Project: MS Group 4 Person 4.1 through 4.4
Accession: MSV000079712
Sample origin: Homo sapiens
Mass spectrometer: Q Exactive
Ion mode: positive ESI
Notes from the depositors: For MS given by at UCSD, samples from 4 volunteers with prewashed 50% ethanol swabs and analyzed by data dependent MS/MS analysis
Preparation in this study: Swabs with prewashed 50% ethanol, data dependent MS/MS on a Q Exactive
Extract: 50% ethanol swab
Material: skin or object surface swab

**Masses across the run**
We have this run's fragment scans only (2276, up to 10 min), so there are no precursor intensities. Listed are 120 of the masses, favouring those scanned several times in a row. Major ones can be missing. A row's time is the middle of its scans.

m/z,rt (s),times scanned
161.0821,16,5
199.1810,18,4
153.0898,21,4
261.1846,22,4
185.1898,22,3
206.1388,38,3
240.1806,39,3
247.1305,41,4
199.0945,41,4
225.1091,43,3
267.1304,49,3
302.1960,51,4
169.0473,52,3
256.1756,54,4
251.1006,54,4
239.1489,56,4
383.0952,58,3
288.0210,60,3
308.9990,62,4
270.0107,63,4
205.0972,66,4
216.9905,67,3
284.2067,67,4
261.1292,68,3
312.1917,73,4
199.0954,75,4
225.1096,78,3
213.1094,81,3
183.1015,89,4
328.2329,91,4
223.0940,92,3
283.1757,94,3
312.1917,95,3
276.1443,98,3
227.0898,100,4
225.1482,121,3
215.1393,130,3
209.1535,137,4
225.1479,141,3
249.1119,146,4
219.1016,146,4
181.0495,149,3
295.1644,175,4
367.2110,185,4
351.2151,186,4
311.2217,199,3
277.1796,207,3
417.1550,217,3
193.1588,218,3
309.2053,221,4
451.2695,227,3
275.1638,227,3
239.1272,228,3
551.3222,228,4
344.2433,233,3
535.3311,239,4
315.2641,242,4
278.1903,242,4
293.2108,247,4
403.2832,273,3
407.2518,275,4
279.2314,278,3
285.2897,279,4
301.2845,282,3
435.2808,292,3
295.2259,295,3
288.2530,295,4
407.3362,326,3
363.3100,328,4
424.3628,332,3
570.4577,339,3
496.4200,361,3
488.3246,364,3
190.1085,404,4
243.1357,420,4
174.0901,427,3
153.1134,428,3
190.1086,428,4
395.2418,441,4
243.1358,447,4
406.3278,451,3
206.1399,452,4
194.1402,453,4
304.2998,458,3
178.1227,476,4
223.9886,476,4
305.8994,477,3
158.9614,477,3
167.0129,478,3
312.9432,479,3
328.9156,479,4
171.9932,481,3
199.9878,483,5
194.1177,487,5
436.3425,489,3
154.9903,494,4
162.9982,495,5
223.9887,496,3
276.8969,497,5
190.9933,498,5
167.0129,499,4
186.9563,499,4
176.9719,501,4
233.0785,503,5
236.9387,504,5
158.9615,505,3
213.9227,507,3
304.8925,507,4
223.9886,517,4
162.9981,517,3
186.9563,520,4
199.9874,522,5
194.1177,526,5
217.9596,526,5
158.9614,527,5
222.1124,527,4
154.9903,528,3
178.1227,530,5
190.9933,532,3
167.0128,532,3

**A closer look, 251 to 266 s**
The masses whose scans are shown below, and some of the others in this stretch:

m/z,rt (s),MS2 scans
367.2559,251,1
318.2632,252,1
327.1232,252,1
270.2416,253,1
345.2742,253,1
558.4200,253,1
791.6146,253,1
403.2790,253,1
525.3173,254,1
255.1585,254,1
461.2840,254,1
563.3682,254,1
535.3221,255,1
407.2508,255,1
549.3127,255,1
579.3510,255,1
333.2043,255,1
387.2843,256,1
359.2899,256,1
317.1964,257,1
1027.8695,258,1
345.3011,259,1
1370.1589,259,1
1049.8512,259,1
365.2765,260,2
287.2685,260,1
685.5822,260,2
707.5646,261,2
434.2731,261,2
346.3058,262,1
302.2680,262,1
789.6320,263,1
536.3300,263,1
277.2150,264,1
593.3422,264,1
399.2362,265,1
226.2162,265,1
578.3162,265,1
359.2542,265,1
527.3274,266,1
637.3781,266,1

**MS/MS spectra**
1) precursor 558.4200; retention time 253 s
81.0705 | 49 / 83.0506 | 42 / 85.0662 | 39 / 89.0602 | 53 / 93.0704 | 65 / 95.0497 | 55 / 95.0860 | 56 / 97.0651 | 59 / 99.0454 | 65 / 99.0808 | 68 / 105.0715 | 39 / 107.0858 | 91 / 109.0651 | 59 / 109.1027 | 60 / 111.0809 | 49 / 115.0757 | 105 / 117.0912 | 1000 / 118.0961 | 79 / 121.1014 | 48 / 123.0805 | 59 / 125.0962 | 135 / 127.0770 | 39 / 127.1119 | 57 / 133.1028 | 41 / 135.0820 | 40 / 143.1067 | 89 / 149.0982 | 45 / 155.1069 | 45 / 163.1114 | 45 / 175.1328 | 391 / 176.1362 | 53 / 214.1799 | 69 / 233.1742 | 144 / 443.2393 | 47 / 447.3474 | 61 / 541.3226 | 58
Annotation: [M+NH4]+ of C27H56O10, probably PPG (9), CC(O)COC(C)COC(C)COC(C)COC(C)COC(C)COC(C)COC(C)COC(C)CO. Confidence 0.82.
Fragment ions:
- 81.0705 C6H9+
- 89.0602 C4H9O2+ from *COC(C)CO
- 93.0704 C7H9+
- 95.0497 C6H7O+
- 95.0860 C7H11+
- 97.0651 C6H9O+
- 99.0808 C6H11O+
- 107.0858 C8H11+
- 109.0651 C7H9O+
- 111.0809 C7H11O+
- 115.0757 C6H11O2+
- 117.0912 C6H13O2+
- 121.1014 C9H13+
- 123.0805 C8H11O+
- 125.0962 C8H13O+
- 127.1119 C8H15O+
- 143.1067 C8H15O2+
- 155.1069 C9H15O2+
- 163.1114 C11H15O+
- 175.1328 C9H19O3+
- 214.1799 C12H24NO2+
- 233.1742 C12H25O4+
Chance of each structure for C27H56O10 [M+NH4]+:
- PPG (9), CC(O)COC(C)COC(C)COC(C)COC(C)COC(C)COC(C)COC(C)COC(C)CO: 82%
- none of these: 18%

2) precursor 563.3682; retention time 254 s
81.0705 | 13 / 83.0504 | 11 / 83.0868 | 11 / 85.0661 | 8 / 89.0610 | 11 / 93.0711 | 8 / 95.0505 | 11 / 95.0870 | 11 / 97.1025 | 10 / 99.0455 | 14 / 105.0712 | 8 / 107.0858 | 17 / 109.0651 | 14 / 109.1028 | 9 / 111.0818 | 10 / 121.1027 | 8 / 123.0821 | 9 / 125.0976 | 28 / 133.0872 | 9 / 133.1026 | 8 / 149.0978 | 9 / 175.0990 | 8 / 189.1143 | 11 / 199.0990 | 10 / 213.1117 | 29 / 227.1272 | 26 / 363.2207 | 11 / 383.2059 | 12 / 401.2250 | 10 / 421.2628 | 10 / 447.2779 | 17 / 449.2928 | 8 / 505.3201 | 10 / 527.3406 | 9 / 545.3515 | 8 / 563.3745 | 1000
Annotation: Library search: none. Formula: undetermined. Fragments with one fitting formula: 109.0651 C7H9O+, 107.0858 C8H11+, 81.0705 C6H9+.

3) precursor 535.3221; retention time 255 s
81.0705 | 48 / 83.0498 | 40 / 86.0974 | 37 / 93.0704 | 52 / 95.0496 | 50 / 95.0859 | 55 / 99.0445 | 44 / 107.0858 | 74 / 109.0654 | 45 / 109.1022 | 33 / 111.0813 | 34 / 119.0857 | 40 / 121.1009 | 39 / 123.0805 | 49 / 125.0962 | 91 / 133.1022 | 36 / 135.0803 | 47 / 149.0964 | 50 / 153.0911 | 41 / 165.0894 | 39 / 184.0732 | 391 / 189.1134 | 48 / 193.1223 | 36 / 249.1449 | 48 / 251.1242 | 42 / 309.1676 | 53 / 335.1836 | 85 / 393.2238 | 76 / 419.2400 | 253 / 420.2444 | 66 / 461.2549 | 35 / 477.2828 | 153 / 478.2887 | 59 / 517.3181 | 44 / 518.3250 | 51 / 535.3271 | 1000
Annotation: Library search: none. Formula: undetermined. Fragments with one fitting formula: 149.0964 C10H13O+, 125.0962 C8H13O+, 123.0805 C8H11O+, 121.1009 C9H13+, 119.0857 C9H11+, 111.0813 C7H11O+, 109.0654 C7H9O+, 107.0858 C8H11+, 99.0445 C5H7O2+, 95.0859 C7H11+, 95.0496 C6H7O+, 93.0704 C7H9+, 83.0498 C5H7O+, 81.0705 C6H9+.

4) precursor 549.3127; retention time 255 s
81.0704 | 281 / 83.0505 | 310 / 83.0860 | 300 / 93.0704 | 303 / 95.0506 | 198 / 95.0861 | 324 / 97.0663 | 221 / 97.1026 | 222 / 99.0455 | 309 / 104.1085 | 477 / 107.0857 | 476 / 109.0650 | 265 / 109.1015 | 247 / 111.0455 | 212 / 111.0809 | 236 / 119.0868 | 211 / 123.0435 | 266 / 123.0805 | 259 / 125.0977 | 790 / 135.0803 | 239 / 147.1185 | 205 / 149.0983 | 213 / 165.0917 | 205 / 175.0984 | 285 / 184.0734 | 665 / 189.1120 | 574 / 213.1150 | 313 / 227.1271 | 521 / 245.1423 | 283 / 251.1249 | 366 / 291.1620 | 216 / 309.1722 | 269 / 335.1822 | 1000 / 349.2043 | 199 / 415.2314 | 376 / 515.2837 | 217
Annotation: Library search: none. Formula: undetermined. Fragments with one fitting formula: 165.0917 C10H13O2+, 123.0805 C8H11O+, 111.0809 C7H11O+, 109.1015 C8H13+, 109.0650 C7H9O+, 107.0857 C8H11+, 95.0861 C7H11+, 93.0704 C7H9+, 83.0860 C6H11+, 81.0704 C6H9+.

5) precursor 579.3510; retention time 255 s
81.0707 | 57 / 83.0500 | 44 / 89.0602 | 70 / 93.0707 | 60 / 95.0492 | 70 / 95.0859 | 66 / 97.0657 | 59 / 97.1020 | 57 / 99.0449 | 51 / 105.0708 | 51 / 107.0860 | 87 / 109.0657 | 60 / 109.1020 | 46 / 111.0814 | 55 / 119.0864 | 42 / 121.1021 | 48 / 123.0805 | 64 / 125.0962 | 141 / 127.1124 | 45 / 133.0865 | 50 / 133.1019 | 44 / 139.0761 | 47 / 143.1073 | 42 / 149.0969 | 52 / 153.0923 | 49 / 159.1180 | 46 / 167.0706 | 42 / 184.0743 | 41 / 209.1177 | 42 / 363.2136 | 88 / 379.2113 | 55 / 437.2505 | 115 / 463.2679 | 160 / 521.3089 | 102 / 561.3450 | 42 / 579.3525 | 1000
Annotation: Comes out with scan 1, and the two masses fit one molecule, C27H56O10, as [M+NH4]+ there and [M+K]+ here. Going by this scan only: Ion formula probably C32H51O9+. A better scan would help confirm this. Confidence 0.77.
Fragment ions:
- 81.0707 C6H9+
- 83.0500 C5H7O+
- 93.0707 C7H9+
- 95.0492 C6H7O+
- 95.0859 C7H11+
- 97.0657 C6H9O+
- 97.1020 C7H13+
- 99.0449 C5H7O2+
- 105.0708 C8H9+
- 107.0860 C8H11+
- 109.0657 C7H9O+
- 109.1020 C8H13+
- 111.0814 C7H11O+
- 119.0864 C9H11+
- 121.1021 C9H13+
- 123.0805 C8H11O+
- 125.0962 C8H13O+
- 127.1124 C8H15O+
- 133.1019 C10H13+
- 139.0761 C8H11O2+
- 143.1073 C8H15O2+
- 149.0969 C10H13O+
- 159.1180 C12H15+
- 167.0706 C9H11O3+
- 209.1177 C12H17O3+
- 379.2113 C21H31O6+
- 463.2679 C26H39O7+
- 561.3450 C32H49O8+ loss of H2O
- 579.3525 C32H51O9+ precursor

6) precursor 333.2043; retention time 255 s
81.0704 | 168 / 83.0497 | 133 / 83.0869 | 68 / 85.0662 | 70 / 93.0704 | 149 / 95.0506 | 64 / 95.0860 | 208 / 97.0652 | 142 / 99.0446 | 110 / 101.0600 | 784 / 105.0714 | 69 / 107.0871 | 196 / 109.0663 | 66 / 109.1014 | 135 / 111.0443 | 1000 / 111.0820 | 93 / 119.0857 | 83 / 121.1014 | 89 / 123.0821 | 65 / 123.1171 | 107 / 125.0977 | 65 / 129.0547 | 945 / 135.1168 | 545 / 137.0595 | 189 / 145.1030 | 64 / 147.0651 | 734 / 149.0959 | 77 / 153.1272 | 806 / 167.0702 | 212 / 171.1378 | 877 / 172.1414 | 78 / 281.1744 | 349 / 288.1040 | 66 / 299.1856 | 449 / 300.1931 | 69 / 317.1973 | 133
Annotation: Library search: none. Formula candidates: C20H29O4+, score 0.34. Fragments with one fitting formula: 135.1168 C10H15+, 129.0547 C6H9O3+, 123.1171 C9H15+, 121.1014 C9H13+, 119.0857 C9H11+, 111.0443 C6H7O2+, 109.1014 C8H13+, 101.0600 C5H9O2+, 99.0446 C5H7O2+, 97.0652 C6H9O+, 95.0860 C7H11+, 93.0704 C7H9+, 83.0497 C5H7O+, 81.0704 C6H9+.

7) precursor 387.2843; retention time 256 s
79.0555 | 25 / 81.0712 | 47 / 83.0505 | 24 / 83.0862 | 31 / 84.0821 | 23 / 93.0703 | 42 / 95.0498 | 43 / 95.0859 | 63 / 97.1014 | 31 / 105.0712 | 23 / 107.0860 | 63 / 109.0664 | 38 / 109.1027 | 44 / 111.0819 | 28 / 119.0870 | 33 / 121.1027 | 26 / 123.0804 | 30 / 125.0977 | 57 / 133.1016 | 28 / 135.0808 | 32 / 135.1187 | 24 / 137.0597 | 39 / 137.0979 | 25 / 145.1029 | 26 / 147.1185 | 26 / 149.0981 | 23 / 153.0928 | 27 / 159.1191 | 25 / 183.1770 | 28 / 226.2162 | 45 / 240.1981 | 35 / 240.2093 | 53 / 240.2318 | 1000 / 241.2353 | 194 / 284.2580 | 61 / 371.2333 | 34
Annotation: Ion formula probably C20H39N2O5+. Confidence 0.66.
Fragment ions:
- 93.0703 C7H9+
- 95.0498 C6H7O+
- 95.0859 C7H11+
- 107.0860 C8H11+
- 226.2162 C14H28NO+
- 240.2318 C15H30NO+
- 284.2580 C17H34NO2+

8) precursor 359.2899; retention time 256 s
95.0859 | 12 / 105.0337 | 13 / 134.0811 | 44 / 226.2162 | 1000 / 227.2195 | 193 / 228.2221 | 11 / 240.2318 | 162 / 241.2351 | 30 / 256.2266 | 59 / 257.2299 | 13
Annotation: Likely formula C19H38N2O4 ([M+H]+, ion C19H39N2O4+). Confidence 0.73.
Fragment ions:
- 134.0811 C5H12NO3+
- 226.2162 C14H28NO+
- 240.2318 C15H30NO+
- 256.2266 C15H30NO2+
Chance of each structure for C19H38N2O4 [M+H]+:
- CCCCCCCCCCCC(=O)NCCN(CCO)C(C)C(=O)O: 14%
- CCCCCCCCCCCC(=O)NCCN(CCO)CCC(=O)O: 11%
- none of these: 75%

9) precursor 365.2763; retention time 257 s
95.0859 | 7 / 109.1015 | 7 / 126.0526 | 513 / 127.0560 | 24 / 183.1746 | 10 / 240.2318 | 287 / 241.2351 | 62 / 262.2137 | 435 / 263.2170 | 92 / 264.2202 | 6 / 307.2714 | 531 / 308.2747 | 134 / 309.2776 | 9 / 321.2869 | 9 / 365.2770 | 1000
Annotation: Lauramidopropyl betaine, CCCCCCCCCCCC(=O)NCCC[N+](C)(C)CC(=O)[O-] or a close isomer (C19H38N2O3, [M+Na]+). Confidence 0.93. Likely class: Carboxylic acids and derivatives.
Fragment ions:
- 126.0526 C4H9NNaO2+
- 240.2318 C15H30NO+
- 262.2137 C15H29NNaO+
- 307.2714 C17H36N2NaO+ loss of C2H2O2
- 365.2770 C19H38N2NaO3+ precursor

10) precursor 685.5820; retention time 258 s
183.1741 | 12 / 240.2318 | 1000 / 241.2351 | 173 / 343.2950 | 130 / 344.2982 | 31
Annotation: Ion formula C38H77N4O6+; adduct and structure open. Confidence 0.97.
Fragment ions:
- 240.2318 C15H30NO+
- 343.2950 C19H39N2O3+

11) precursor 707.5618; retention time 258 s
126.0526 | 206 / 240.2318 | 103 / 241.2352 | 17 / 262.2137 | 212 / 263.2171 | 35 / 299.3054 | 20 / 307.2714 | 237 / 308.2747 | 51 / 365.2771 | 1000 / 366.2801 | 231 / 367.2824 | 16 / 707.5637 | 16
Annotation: Appears at about the same time as scan 9, and together they fit one molecule, C19H38N2O3, as [M+Na]+ there and [2M+Na]+ here. That would make the ion C38H76N4NaO6+.
Fragment ions:
- 126.0526 C4H9NNaO2+
- 240.2318 C15H30NO+
- 707.5637 C38H76N4NaO6+ precursor

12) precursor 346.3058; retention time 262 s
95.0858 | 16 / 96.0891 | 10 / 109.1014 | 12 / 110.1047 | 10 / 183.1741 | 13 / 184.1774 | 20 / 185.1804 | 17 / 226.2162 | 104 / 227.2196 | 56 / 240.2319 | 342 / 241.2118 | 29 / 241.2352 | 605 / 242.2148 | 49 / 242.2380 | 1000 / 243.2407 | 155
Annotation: Ion formula probably C18H40N3O3+. Another ion of the same compound would help confirm this.

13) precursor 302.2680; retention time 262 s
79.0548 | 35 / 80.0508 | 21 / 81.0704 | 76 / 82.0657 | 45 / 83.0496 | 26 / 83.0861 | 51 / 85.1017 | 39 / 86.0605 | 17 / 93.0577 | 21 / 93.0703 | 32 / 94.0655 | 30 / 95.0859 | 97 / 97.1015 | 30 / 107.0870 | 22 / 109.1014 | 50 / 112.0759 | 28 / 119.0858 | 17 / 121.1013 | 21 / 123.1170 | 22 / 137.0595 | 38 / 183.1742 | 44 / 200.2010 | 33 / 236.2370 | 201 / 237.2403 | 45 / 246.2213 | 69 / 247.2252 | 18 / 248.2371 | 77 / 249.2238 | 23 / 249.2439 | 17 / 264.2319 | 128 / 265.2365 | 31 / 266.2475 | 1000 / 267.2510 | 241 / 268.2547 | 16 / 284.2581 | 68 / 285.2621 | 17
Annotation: Likely formula C17H35NO3 ([M+H]+, ion C17H36NO3+). Confidence 0.98.
Fragment ions:
- 81.0704 C6H9+
- 82.0657 C5H8N+
- 83.0861 C6H11+
- 95.0859 C7H11+
- 109.1014 C8H13+
- 183.1742 C12H23O+
- 236.2370 C16H30N+
- 248.2371 C17H30N+ loss of 3 H2O
- 266.2475 C17H32NO+ loss of 2 H2O
- 284.2581 C17H34NO2+ loss of H2O

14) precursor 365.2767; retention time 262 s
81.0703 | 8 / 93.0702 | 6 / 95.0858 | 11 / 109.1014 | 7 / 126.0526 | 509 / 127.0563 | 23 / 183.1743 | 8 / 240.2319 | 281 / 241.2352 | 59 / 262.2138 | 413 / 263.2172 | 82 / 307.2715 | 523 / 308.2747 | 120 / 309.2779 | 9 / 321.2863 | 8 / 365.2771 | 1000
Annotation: Lauramidopropyl betaine, CCCCCCCCCCCC(=O)NCCC[N+](C)(C)CC(=O)[O-] or a close isomer (C19H38N2O3, [M+Na]+). Confidence 0.93. Likely class: Carboxylic acids and derivatives.
Fragment ions:
- 126.0526 C4H9NNaO2+
- 240.2319 C15H30NO+
- 262.2138 C15H29NNaO+
- 307.2715 C17H36N2NaO+ loss of C2H2O2
- 365.2771 C19H38N2NaO3+ precursor

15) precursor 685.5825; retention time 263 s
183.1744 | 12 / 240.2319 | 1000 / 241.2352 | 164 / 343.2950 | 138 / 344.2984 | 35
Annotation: Ion formula C38H77N4O6+; adduct and structure open. Confidence 0.97.
Fragment ions:
- 240.2319 C15H30NO+
- 343.2950 C19H39N2O3+

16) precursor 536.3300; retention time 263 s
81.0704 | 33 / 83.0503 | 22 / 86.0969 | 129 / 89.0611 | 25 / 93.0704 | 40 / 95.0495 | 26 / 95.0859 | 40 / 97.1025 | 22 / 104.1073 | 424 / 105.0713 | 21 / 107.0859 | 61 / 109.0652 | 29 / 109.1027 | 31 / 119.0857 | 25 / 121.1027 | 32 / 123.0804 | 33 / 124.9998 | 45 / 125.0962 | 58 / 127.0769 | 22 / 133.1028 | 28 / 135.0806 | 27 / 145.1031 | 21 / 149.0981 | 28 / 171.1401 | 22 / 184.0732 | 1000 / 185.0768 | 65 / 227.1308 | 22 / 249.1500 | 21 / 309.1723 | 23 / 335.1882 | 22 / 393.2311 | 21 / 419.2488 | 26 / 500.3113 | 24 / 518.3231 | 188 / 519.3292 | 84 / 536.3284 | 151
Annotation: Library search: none. Formula: undetermined. Fragments with one fitting formula: 125.0962 C8H13O+, 107.0859 C8H11+, 104.1073 C5H14NO+, 86.0969 C5H12N+. Often a marker: 104.1073 (choline); isomers are possible.

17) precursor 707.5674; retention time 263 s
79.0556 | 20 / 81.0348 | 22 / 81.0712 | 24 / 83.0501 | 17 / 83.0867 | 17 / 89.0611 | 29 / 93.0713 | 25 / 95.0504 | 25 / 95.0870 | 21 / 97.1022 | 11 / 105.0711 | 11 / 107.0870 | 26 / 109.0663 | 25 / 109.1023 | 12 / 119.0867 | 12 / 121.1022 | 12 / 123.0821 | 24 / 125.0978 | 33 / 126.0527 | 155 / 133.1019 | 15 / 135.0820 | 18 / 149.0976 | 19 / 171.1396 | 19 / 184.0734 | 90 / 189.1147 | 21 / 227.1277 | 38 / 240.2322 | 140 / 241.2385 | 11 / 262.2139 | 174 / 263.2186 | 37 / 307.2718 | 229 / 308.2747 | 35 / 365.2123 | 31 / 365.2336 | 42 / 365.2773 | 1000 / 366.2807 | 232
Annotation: Appears at about the same time as scan 9, and together they fit one molecule, C19H38N2O3, as [M+Na]+ there and [2M+Na]+ here. The ion is then C38H76N4NaO6+.
Fragment ions:
- 126.0527 C4H9NNaO2+
- 240.2322 C15H30NO+

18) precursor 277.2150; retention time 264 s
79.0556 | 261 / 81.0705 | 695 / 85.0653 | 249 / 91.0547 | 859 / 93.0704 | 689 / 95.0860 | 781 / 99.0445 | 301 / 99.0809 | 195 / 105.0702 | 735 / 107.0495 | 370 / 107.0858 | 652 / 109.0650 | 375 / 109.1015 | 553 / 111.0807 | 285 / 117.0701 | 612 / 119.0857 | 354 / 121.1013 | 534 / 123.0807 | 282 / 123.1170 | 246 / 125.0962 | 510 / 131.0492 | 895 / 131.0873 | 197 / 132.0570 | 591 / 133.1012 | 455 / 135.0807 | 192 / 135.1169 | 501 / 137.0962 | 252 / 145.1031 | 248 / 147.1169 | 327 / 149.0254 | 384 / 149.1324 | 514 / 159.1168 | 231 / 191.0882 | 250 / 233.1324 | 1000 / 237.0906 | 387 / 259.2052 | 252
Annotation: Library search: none. Formula: undetermined. Losses from the precursor: H2O to 259.2052. Fragments with one fitting formula: 159.1168 C12H15+, 149.1324 C11H17+, 147.1169 C11H15+, 137.0962 C9H13O+, 135.1169 C10H15+, 135.0807 C9H11O+, 133.1012 C10H13+, 125.0962 C8H13O+, 123.1170 C9H15+, 123.0807 C8H11O+, 121.1013 C9H13+, 119.0857 C9H11+, 117.0701 C9H9+, 111.0807 C7H11O+, 109.1015 C8H13+, 109.0650 C7H9O+, 107.0858 C8H11+, 107.0495 C7H7O+, 105.0702 C8H9+, 99.0809 C6H11O+, 99.0445 C5H7O2+, 95.0860 C7H11+, 93.0704 C7H9+, 91.0547 C7H7+, 85.0653 C5H9O+, 81.0705 C6H9+. Often a marker: 91.0547 (benzyl or tropylium); isomers are possible.

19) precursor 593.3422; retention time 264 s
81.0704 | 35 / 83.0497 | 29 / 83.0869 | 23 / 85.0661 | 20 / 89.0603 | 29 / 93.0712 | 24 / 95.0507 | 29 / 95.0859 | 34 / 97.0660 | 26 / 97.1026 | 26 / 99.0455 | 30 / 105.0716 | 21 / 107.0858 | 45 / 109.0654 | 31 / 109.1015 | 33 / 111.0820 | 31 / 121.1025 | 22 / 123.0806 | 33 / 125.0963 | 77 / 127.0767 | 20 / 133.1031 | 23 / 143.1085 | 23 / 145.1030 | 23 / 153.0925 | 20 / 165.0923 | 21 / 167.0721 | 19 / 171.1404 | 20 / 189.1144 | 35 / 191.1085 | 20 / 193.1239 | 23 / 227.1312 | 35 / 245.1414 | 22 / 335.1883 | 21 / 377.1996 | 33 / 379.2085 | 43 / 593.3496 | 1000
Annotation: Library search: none. Formula: undetermined. Fragments with one fitting formula: 125.0963 C8H13O+, 123.0806 C8H11O+, 109.1015 C8H13+, 109.0654 C7H9O+, 107.0858 C8H11+, 95.0859 C7H11+, 89.0603 C4H9O2+, 83.0497 C5H7O+, 81.0704 C6H9+. Often a marker: 89.0603 (polyethylene glycol unit); isomers are possible.

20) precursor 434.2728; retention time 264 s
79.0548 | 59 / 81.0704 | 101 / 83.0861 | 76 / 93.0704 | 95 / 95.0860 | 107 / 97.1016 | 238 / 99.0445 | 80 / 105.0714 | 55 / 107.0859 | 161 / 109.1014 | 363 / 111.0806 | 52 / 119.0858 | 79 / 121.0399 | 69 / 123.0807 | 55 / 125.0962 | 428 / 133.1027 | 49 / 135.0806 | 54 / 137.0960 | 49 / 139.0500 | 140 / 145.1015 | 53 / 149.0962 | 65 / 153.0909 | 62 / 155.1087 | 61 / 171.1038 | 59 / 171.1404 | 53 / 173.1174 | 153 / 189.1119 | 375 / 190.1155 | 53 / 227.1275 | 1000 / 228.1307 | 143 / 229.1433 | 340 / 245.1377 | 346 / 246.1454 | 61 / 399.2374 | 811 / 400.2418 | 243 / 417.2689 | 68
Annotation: Likely formula C21H36O8 ([M+NH4]+, ion C21H40NO8+). Confidence 0.98.
Fragment ions:
- 79.0548 C6H7+
- 81.0704 C6H9+
- 83.0861 C6H11+
- 93.0704 C7H9+
- 95.0860 C7H11+
- 97.1016 C7H13+
- 99.0445 C5H7O2+
- 107.0859 C8H11+
- 109.1014 C8H13+
- 111.0806 C7H11O+
- 119.0858 C9H11+
- 123.0807 C8H11O+
- 125.0962 C8H13O+
- 135.0806 C9H11O+
- 137.0960 C9H13O+
- 145.1015 C11H13+
- 149.0962 C10H13O+
- 153.0909 C9H13O2+
- 173.1174 C9H17O3+
- 189.1119 C9H17O4+
- 227.1275 C12H19O4+
- 229.1433 C12H21O4+
- 245.1377 C12H21O5+
- 399.2374 C21H35O7+ loss of H2O + NH3

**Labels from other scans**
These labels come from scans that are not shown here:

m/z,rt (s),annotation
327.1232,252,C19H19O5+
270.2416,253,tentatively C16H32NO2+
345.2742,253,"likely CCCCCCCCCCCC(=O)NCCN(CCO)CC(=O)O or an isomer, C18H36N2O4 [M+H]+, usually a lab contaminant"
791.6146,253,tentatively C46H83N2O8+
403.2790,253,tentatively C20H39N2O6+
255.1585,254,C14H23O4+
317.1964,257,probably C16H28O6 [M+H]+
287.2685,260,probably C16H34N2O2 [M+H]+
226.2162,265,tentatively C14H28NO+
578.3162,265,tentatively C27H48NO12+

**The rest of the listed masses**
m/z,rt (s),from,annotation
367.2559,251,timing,"probably [M+Na]+ of the molecule that gives 345.2742 (likely CCCCCCCCCCCC(=O)NCCN(CCO)CC(=O)O or an isomer), usually a lab contaminant"
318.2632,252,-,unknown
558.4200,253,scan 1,"likely PPG (9), C27H56O10 [M+NH4]+, usually a lab contaminant"
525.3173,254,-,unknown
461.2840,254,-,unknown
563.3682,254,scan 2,unknown
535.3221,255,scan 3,unknown
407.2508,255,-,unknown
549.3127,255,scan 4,unknown
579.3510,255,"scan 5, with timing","tentatively C32H51O9+, though it may just be [M+K]+ of the molecule that gives 558.4200 (likely PPG (9)), usually a lab contaminant"
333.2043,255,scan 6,unknown
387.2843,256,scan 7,tentatively C20H39N2O5+
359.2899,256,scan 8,probably C19H38N2O4 [M+H]+
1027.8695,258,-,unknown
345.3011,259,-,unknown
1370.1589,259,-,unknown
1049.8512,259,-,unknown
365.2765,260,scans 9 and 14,"Lauramidopropyl betaine or an isomer, C19H38N2O3 [M+Na]+, usually a lab contaminant"
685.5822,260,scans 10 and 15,C38H77N4O6+
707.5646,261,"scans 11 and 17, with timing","probably [2M+Na]+ of the molecule that gives 365.2765 (Lauramidopropyl betaine or an isomer), usually a lab contaminant"
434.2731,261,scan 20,probably C21H36O8 [M+NH4]+
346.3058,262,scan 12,tentatively C18H40N3O3+
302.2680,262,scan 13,probably C17H35NO3 [M+H]+
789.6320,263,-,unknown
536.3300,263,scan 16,unknown
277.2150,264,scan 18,unknown
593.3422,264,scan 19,unknown
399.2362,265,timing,probably [M+H-H2O]+ of the molecule that gives 434.2731 (C21H36O8)
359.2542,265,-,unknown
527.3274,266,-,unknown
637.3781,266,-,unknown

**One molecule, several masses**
- At 253 s, 2 masses probably come from one molecule, likely CCCCCCCCCCCC(=O)NCCN(CCO)CC(=O)O or an isomer (C18H36N2O4), usually a lab contaminant: 345.2742 [M+H]+ and 367.2559 [M+Na]+.
- At 260 s, 2 masses probably come from one molecule, Lauramidopropyl betaine or an isomer (C19H38N2O3), usually a lab contaminant: 365.2765 [M+Na]+ and 707.5646 [2M+Na]+.
- At 261 s, 2 masses probably come from one molecule, C21H36O8: 434.2731 [M+NH4]+ and 399.2362 [M+H-H2O]+.